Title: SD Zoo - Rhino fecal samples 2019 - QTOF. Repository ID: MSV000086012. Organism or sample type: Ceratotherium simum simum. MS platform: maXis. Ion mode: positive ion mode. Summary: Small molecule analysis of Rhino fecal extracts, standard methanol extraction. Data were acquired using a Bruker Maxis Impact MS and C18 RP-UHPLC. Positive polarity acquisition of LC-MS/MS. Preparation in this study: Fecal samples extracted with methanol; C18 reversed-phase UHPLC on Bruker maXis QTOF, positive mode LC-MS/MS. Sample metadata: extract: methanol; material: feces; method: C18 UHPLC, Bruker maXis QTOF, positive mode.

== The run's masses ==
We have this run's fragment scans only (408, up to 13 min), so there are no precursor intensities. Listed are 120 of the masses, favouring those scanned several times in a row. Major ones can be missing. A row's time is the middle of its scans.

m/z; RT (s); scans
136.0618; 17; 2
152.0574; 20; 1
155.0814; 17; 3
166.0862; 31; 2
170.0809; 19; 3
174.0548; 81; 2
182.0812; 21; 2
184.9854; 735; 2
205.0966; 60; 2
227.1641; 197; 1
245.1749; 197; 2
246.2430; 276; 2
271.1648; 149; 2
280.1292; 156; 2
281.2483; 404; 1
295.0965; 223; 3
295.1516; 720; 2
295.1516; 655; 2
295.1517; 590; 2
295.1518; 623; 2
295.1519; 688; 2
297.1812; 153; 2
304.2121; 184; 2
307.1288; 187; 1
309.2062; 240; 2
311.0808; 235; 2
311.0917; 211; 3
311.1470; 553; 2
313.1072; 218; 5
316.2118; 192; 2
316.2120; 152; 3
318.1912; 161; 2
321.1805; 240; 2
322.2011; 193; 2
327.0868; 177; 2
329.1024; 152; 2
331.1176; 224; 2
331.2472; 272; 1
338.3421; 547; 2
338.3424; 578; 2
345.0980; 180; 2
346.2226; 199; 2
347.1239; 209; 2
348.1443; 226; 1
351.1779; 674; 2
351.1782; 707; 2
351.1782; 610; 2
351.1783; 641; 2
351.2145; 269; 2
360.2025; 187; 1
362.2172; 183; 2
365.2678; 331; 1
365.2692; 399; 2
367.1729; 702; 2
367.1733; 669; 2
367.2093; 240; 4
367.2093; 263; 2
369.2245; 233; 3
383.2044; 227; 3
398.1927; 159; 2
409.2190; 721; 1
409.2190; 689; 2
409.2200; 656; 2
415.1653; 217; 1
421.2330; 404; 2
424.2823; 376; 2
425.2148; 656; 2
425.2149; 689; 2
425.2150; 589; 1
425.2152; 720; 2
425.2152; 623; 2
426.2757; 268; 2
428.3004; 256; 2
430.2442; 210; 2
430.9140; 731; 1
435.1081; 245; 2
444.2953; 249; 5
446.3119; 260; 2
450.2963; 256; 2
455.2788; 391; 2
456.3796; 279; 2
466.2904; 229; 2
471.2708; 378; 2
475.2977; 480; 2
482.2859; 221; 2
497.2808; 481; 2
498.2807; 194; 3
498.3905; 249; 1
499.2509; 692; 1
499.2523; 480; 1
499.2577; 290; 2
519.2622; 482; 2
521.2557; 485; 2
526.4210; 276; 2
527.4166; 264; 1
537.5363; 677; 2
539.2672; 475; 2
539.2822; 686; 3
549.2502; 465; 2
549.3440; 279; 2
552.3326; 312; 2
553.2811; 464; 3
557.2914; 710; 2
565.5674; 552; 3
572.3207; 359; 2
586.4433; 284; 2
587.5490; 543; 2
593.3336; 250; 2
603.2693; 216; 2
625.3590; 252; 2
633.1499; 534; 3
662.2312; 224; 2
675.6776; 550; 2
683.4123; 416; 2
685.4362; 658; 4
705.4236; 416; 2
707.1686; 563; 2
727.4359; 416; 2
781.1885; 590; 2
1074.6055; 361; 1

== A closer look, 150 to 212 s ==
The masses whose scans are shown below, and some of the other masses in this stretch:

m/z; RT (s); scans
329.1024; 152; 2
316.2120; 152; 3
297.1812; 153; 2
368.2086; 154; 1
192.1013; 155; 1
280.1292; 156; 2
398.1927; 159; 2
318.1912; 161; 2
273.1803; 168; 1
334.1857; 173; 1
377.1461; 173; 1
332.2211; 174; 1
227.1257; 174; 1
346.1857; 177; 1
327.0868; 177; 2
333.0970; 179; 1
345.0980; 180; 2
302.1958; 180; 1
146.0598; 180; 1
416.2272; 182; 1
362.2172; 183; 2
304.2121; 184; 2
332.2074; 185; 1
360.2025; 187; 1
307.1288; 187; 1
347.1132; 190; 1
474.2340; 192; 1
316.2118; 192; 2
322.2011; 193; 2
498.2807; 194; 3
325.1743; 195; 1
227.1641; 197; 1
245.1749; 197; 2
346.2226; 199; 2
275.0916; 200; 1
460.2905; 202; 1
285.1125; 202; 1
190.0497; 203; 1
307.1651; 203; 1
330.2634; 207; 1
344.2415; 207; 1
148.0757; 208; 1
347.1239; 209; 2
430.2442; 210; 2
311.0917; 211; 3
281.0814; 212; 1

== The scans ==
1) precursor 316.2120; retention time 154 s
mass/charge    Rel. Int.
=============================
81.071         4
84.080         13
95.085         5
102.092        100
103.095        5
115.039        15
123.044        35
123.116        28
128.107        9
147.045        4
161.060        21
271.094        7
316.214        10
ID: C16H30NO5+; most likely C16H29NO5 as [M+H]+. No structure assigned.
Structure candidates for C16H29NO5 [M+H]+, most likely first: COC(=O)CCC(=O)OCCN1C(C)(C)CC(O)CC1(C)C, p=11%; CC1(C)CC(OC(=O)CCCC(=O)O)CC(C)(C)N1CCO (in silico), p=3%; COC(=O)CCC(=O)OC1CC(C)(C)N(CCO)C(C)(C)C1 (in silico), p=3%; something else, p=83%
Annotated peaks: m/z 81.071 C6H9+; m/z 84.080 C5H10N+; m/z 95.085 C7H11+; m/z 102.092 C5H12NO+; m/z 115.039 C5H7O3+; m/z 123.044 C7H7O2+; m/z 123.116 C9H15+ (loss of C7H15NO5); m/z 128.107 C7H14NO+ (loss of C9H16O4); m/z 147.045 C9H7O2+; m/z 161.060 C10H9O2+; m/z 316.214 C16H30NO5+ (precursor)

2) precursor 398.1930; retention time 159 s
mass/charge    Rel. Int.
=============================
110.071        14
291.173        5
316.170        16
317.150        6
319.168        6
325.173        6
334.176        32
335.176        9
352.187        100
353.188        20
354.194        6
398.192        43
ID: Best ion formula, uncertain: C18H28N3O7+.
Annotated peaks: m/z 110.071 C5H8N3+; m/z 317.150 C17H21N2O4+; m/z 334.176 C17H24N3O4+ (loss of CH2O2 + H2O); m/z 352.187 C17H26N3O5+ (loss of CH2O2); m/z 398.192 C18H28N3O7+ (precursor)

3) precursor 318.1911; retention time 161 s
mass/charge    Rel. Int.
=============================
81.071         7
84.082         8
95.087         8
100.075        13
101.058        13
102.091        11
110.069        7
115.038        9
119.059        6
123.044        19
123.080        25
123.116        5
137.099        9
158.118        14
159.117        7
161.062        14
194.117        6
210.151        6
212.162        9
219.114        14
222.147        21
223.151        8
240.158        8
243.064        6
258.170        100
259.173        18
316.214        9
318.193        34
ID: Best ion formula, uncertain: C15H28NO6+.
Annotated peaks: m/z 84.082 C5H10N+; m/z 100.075 C5H10NO+; m/z 102.091 C5H12NO+; m/z 115.038 C5H7O3+; m/z 123.044 C7H7O2+; m/z 123.080 C8H11O+ (loss of C7H17NO5); m/z 158.118 C8H16NO2+ (loss of C7H12O4); m/z 159.117 C12H15+; m/z 240.158 C13H22NO3+ (loss of C2H6O3); m/z 258.170 C13H24NO4+ (loss of C2H4O2); m/z 318.193 C15H28NO6+ (precursor)

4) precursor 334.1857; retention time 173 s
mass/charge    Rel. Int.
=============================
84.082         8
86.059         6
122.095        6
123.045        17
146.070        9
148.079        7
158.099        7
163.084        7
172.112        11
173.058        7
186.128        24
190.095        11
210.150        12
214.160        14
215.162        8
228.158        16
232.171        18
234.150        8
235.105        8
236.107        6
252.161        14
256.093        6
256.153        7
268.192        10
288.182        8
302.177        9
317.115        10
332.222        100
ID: Fragments with one fitting formula: 123.045 C7H7O2+, 86.059 C4H8NO+.

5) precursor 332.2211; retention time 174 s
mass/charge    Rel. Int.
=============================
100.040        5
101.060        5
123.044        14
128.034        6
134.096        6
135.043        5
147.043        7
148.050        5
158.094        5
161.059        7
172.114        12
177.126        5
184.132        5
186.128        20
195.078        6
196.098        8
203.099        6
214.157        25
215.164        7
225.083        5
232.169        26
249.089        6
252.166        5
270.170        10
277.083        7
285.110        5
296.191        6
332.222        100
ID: Best ion formula, uncertain: C20H30NO3+.

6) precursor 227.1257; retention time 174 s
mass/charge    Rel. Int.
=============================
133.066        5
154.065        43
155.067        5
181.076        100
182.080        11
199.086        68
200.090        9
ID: Best ion formula, uncertain: C10H20NaO4+. This ion alone may not settle the call. Some main peaks are unassigned, so the spectrum may be mixed.

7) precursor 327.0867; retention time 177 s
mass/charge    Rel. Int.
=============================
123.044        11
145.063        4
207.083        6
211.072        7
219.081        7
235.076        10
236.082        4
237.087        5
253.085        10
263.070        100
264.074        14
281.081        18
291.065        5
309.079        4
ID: C18H15O6+; most likely C18H14O6 as [M+H]+. No structure assigned.
Annotated peaks: m/z 123.044 C7H7O2+; m/z 219.081 C16H11O+ (loss of C2H4O5); m/z 235.076 C16H11O2+ (loss of C2H4O4); m/z 253.085 C16H13O3+ (loss of C2H2O3); m/z 263.070 C17H11O3+ (loss of CH2O2 + H2O); m/z 281.081 C17H13O4+ (loss of CH2O2); m/z 291.065 C18H11O4+ (loss of 2 H2O)

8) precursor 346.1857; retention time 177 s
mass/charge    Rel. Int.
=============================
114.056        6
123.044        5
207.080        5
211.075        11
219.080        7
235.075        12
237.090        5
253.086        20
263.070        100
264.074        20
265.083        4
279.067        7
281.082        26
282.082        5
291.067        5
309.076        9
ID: Reads as metal adduct ion.

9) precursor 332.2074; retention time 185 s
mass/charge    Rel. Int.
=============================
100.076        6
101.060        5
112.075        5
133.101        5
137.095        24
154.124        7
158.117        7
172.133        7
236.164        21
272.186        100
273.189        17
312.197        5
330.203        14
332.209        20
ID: C16H30NO6+; most likely C16H29NO6 as [M+H]+. No structure assigned.
Annotated peaks: m/z 100.076 C5H10NO+; m/z 101.060 C5H9O2+; m/z 112.075 C6H10NO+; m/z 133.101 C10H13+; m/z 137.095 C9H13O+ (loss of C7H17NO5); m/z 158.117 C8H16NO2+ (loss of C8H14O4); m/z 172.133 C9H18NO2+ (loss of C7H12O4); m/z 236.164 C14H22NO2+; m/z 272.186 C14H26NO4+ (loss of C2H4O2)

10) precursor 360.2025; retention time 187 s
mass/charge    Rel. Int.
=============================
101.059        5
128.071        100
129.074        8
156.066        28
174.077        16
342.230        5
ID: C17H30NO7+; most likely C17H29NO7 as [M+H]+. No structure assigned. Likely class: Carboxylic acids and derivatives.
Annotated peaks: m/z 101.059 C5H9O2+; m/z 128.071 C6H10NO2+; m/z 156.066 C7H10NO3+; m/z 174.077 C7H12NO4+ (loss of C10H18O3)

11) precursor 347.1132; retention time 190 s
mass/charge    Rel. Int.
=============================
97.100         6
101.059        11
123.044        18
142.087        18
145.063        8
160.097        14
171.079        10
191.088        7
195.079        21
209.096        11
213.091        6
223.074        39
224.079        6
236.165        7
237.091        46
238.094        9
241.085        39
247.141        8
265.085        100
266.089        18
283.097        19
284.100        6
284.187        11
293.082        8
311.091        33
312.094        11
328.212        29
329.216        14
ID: Best ion formula, uncertain: C18H19O7+.
Annotated peaks: m/z 101.059 C5H9O2+; m/z 123.044 C7H7O2+; m/z 209.096 C15H13O+ (loss of C3H6O6); m/z 213.091 C14H13O2+ (loss of C4H6O5); m/z 223.074 C15H11O2+ (loss of C3H8O5); m/z 237.091 C16H13O2+ (loss of C2H6O5); m/z 241.085 C15H13O3+ (loss of C3H6O4); m/z 265.085 C17H13O3+; m/z 283.097 C17H15O4+ (loss of CH2O2 + H2O); m/z 293.082 C18H13O4+ (loss of 3 H2O); m/z 311.091 C18H15O5+ (loss of 2 H2O)

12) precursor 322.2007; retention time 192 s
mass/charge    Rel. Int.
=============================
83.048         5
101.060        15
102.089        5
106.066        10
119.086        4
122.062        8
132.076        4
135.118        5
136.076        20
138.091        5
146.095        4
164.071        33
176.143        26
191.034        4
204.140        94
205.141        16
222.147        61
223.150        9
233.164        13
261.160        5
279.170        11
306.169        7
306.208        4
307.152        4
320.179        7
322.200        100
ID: Best ion formula, uncertain: C18H28NO4+.
Structure candidates for C18H27NO4 [M+H]+, most likely first: CCCCCCC1=CC(=NOC(=O)CCCOC)C(C)=CC1=O, p=12%; something else, p=88%
Annotated peaks: m/z 83.048 C5H7O+; m/z 101.060 C5H9O2+; m/z 106.066 C7H8N+; m/z 119.086 C9H11+; m/z 135.118 C10H15+ (loss of C8H13NO4); m/z 136.076 C8H10NO+ (loss of C10H18O3); m/z 138.091 C8H12NO+ (loss of C10H16O3); m/z 164.071 C9H10NO2+ (loss of C9H18O2); m/z 176.143 C12H18N+ (loss of C6H10O4); m/z 204.140 C13H18NO+ (loss of C5H10O3); m/z 222.147 C13H20NO2+ (loss of C5H8O2); m/z 306.169 C17H24NO4+ (loss of CH4); m/z 322.200 C18H28NO4+ (precursor)

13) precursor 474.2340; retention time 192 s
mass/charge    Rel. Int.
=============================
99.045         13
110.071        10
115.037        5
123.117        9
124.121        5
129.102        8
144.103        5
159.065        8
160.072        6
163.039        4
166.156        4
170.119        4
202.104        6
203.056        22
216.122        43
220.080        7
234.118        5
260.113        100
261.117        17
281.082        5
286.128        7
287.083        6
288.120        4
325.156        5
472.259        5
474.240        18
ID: Fragments with one fitting formula: 123.117 C9H15+, 110.071 C5H8N3+, 99.045 C5H7O2+.

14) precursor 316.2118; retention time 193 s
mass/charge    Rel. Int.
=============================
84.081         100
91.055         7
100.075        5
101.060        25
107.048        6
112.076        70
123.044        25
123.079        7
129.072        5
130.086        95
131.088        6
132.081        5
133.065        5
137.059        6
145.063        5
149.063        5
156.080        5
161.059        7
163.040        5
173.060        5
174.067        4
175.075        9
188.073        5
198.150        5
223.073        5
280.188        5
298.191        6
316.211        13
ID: Best ion formula, uncertain: C16H30NO5+.
Annotated peaks: m/z 84.081 C5H10N+; m/z 100.075 C5H10NO+; m/z 101.060 C5H9O2+; m/z 112.076 C6H10NO+; m/z 123.044 C7H7O2+; m/z 123.079 C8H11O+ (loss of C8H19NO4); m/z 130.086 C6H12NO2+ (loss of C10H18O3); m/z 132.081 C9H10N+; m/z 133.065 C9H9O+; m/z 137.059 C8H9O2+; m/z 156.080 C11H10N+; m/z 161.059 C10H9O2+; m/z 163.040 C9H7O3+; m/z 173.060 C11H9O2+; m/z 316.211 C16H30NO5+ (precursor)

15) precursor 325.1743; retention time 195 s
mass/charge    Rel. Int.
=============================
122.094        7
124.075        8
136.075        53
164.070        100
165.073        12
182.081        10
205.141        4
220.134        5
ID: Best ion formula, uncertain: C16H25N2O5+. A better scan would help confirm this.
Annotated peaks: m/z 124.075 C7H10NO+; m/z 136.075 C8H10NO+ (loss of C8H15NO4); m/z 164.070 C9H10NO2+ (loss of C7H15NO3); m/z 182.081 C9H12NO3+ (loss of C7H13NO2); m/z 220.134 C13H18NO2+ (loss of C3H7NO3)

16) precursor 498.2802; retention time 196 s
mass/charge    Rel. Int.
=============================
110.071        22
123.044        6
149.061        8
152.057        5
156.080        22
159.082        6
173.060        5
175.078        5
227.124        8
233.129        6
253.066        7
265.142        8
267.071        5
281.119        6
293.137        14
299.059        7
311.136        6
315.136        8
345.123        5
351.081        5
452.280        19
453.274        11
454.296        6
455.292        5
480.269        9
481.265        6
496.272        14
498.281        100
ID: Precursor loses H2O to 480.269. Fragments with one fitting formula: 156.080 C11H10N+, 110.071 C5H8N3+. Often a marker: 110.071 (histidine immonium); isomers are possible.

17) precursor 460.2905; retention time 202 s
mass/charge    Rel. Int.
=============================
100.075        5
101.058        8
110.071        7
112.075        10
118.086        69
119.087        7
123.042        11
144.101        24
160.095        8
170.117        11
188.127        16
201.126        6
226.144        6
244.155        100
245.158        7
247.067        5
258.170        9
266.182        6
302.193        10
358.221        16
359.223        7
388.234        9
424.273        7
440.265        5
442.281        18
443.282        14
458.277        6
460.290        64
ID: Precursor loses H2O to 442.281. Fragments with one fitting formula: 118.086 C5H12NO2+.

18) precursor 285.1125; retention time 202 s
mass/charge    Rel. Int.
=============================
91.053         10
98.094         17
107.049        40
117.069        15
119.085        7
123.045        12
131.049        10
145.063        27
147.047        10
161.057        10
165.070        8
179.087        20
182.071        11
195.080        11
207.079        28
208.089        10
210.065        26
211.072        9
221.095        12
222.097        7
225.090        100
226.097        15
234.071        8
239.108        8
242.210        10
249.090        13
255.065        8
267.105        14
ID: C17H17O4+; most likely C17H16O4 as [M+H]+. No structure assigned. A better scan would help confirm this.
Annotated peaks: m/z 107.049 C7H7O+ (loss of C10H10O3); m/z 117.069 C9H9+ (loss of C8H8O4); m/z 119.085 C9H11+ (loss of C8H6O4); m/z 123.045 C7H7O2+ (loss of C10H10O2); m/z 131.049 C9H7O+ (loss of C8H10O3); m/z 165.070 C13H9+ (loss of C4H8O4); m/z 195.080 C14H11O+ (loss of C3H6O3); m/z 221.095 C16H13O+ (loss of CH2O2 + H2O); m/z 225.090 C15H13O2+ (loss of C2H4O2); m/z 239.108 C16H15O2+ (loss of CH2O2); m/z 249.090 C17H13O2+ (loss of 2 H2O); m/z 255.065 C15H11O4+ (loss of C2H6)

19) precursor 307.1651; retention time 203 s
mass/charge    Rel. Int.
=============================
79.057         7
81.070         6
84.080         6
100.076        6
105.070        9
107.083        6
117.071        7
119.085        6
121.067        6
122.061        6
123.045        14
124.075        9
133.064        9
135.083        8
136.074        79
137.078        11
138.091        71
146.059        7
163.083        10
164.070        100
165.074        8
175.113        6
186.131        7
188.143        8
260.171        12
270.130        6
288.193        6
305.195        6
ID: Best ion formula, uncertain: C16H23N2O4+. A better scan would help confirm this.
Annotated peaks: m/z 81.070 C6H9+; m/z 84.080 C5H10N+; m/z 100.076 C5H10NO+; m/z 105.070 C8H9+; m/z 119.085 C9H11+ (loss of C7H12N2O4); m/z 122.061 C7H8NO+ (loss of C9H15NO3); m/z 123.045 C7H7O2+ (loss of C9H16N2O2); m/z 124.075 C7H10NO+ (loss of C9H13NO3); m/z 133.064 C9H9O+ (loss of C7H14N2O3); m/z 138.091 C8H12NO+ (loss of C8H11NO3); m/z 146.059 C9H8NO+ (loss of C7H15NO3); m/z 164.070 C9H10NO2+ (loss of C7H13NO2); m/z 175.113 C12H15O+ (loss of C4H8N2O3); m/z 188.143 C13H18N+ (loss of C3H5NO4)

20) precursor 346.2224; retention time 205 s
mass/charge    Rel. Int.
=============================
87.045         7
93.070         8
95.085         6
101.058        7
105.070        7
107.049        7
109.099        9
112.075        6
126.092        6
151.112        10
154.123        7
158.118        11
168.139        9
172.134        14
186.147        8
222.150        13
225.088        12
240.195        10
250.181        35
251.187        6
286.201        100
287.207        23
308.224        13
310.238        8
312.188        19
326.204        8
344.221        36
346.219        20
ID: C17H32NO6+; most likely C17H31NO6 as [M+H]+. No structure assigned.
Annotated peaks: m/z 87.045 C4H7O2+; m/z 93.070 C7H9+; m/z 95.085 C7H11+; m/z 105.070 C8H9+; m/z 107.049 C7H7O+; m/z 112.075 C6H10NO+; m/z 126.092 C7H12NO+; m/z 151.112 C10H15O+ (loss of C7H17NO5); m/z 154.123 C9H16NO+ (loss of C8H16O5); m/z 158.118 C8H16NO2+ (loss of C9H16O4); m/z 168.139 C10H18NO+ (loss of C7H14O5); m/z 172.134 C9H18NO2+ (loss of C8H14O4); m/z 240.195 C14H26NO2+ (loss of C3H6O4); m/z 250.181 C15H24NO2+; m/z 286.201 C15H28NO4+ (loss of C2H4O2); m/z 346.219 C17H32NO6+ (precursor)

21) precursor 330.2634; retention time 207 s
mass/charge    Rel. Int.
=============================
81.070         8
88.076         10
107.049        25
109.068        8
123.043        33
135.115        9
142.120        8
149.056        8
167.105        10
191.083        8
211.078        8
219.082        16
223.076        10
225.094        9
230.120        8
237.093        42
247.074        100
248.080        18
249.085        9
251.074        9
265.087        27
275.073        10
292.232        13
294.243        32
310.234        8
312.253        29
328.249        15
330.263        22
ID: C18H36NO4+; most likely C18H35NO4 as [M+H]+. No structure assigned. Some main peaks are unassigned, so the spectrum may be mixed.

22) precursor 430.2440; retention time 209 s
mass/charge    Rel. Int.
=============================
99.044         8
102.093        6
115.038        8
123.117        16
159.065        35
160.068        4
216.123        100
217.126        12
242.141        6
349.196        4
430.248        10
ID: Likely COC(=O)CCC(=O)OCCN1C(C)(C)CC(OC(=O)CCC(=O)OC)CC1(C)C (C21H35NO8, [M+H]+). Likely class: Carboxylic acids and derivatives.
Structure candidates for C21H35NO8 [M+H]+, most likely first: COC(=O)CCC(=O)OCCN1C(C)(C)CC(OC(=O)CCC(=O)OC)CC1(C)C, p=77%; something else, p=23%
Annotated peaks: m/z 99.044 C5H7O2+; m/z 115.038 C5H7O3+ (*C(=O)CCC(=O)OC); m/z 123.117 C9H15+; m/z 159.065 C7H11O4+ (*CCOC(=O)CCC(=O)OC); m/z 216.123 C10H18NO4+; m/z 430.248 C21H36NO8+ (precursor)

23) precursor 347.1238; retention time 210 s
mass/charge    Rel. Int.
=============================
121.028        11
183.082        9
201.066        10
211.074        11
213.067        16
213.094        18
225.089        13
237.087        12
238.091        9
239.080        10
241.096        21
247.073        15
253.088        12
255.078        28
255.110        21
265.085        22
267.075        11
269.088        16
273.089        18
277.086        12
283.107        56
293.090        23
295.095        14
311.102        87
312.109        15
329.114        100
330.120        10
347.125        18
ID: C17H19N2O6+; most likely C17H18N2O6 as [M+H]+. No structure assigned.
Annotated peaks: m/z 121.028 C7H5O2+; m/z 201.066 C11H9N2O2+ (loss of C6H10O4); m/z 211.074 C14H11O2+ (loss of C3H8N2O4); m/z 237.087 C11H13N2O4+ (loss of C6H6O2); m/z 239.080 C14H11N2O2+ (loss of C3H8O4); m/z 241.096 C14H13N2O2+ (loss of C3H6O4); m/z 255.078 C14H11N2O3+ (loss of C3H8O3); m/z 267.075 C15H11N2O3+; m/z 269.088 C12H15NO6+•; m/z 283.107 C16H15N2O3+ (loss of CH2O2 + H2O); m/z 293.090 C17H13N2O3+ (loss of 3 H2O); m/z 311.102 C17H15N2O4+ (loss of 2 H2O); m/z 312.109 C17H16N2O4+•; m/z 329.114 C17H17N2O5+ (loss of H2O); m/z 347.125 C17H19N2O6+ (precursor)

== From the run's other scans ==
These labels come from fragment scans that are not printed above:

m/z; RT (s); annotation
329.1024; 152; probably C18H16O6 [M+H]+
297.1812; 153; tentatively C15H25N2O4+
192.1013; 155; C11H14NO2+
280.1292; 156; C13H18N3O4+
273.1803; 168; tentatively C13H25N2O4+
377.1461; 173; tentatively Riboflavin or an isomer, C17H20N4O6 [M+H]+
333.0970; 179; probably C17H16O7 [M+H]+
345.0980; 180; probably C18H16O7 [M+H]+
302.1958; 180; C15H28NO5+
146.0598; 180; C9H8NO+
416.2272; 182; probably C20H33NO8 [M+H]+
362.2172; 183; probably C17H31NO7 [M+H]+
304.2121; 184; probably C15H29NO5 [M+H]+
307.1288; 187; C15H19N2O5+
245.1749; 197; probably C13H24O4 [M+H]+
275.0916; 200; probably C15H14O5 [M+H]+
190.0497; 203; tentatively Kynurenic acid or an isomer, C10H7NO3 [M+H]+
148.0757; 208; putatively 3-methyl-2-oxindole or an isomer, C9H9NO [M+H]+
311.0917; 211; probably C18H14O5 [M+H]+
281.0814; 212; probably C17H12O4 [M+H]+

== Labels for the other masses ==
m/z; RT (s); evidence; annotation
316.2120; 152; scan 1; probably C16H29NO5 [M+H]+
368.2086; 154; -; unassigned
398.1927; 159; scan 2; tentatively C18H28N3O7+
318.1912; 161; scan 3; tentatively C15H28NO6+
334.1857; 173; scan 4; unassigned
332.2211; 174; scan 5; tentatively C20H30NO3+
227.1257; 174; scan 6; tentatively C10H20NaO4+ (the spectrum may be mixed)
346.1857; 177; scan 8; probably a metal adduct ion
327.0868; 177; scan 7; probably C18H14O6 [M+H]+
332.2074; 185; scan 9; probably C16H29NO6 [M+H]+
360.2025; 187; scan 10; probably C17H29NO7 [M+H]+
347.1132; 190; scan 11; tentatively C18H19O7+
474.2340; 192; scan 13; unassigned
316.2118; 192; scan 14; tentatively C16H30NO5+
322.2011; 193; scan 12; tentatively C18H28NO4+
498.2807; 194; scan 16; unassigned
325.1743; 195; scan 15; tentatively C16H25N2O5+
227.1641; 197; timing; probably [M+H-H2O]+ of the molecule that gives 245.1749 (C13H24O4)
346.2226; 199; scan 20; probably C17H31NO6 [M+H]+
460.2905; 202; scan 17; unassigned
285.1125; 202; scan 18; probably C17H16O4 [M+H]+
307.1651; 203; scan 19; tentatively C16H23N2O4+
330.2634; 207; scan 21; probably C18H35NO4 [M+H]+ (the spectrum may be mixed)
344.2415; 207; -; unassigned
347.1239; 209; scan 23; probably C17H18N2O6 [M+H]+
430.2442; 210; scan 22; likely COC(=O)CCC(=O)OCCN1C(C)(C)CC(OC(=O)CCC(=O)OC)CC1(C)C, C21H35NO8 [M+H]+, usually a lab contaminant

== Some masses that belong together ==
- At 197 s, 2 masses probably come from one molecule, C13H24O4: 245.1749 [M+H]+ and 227.1641 [M+H-H2O]+.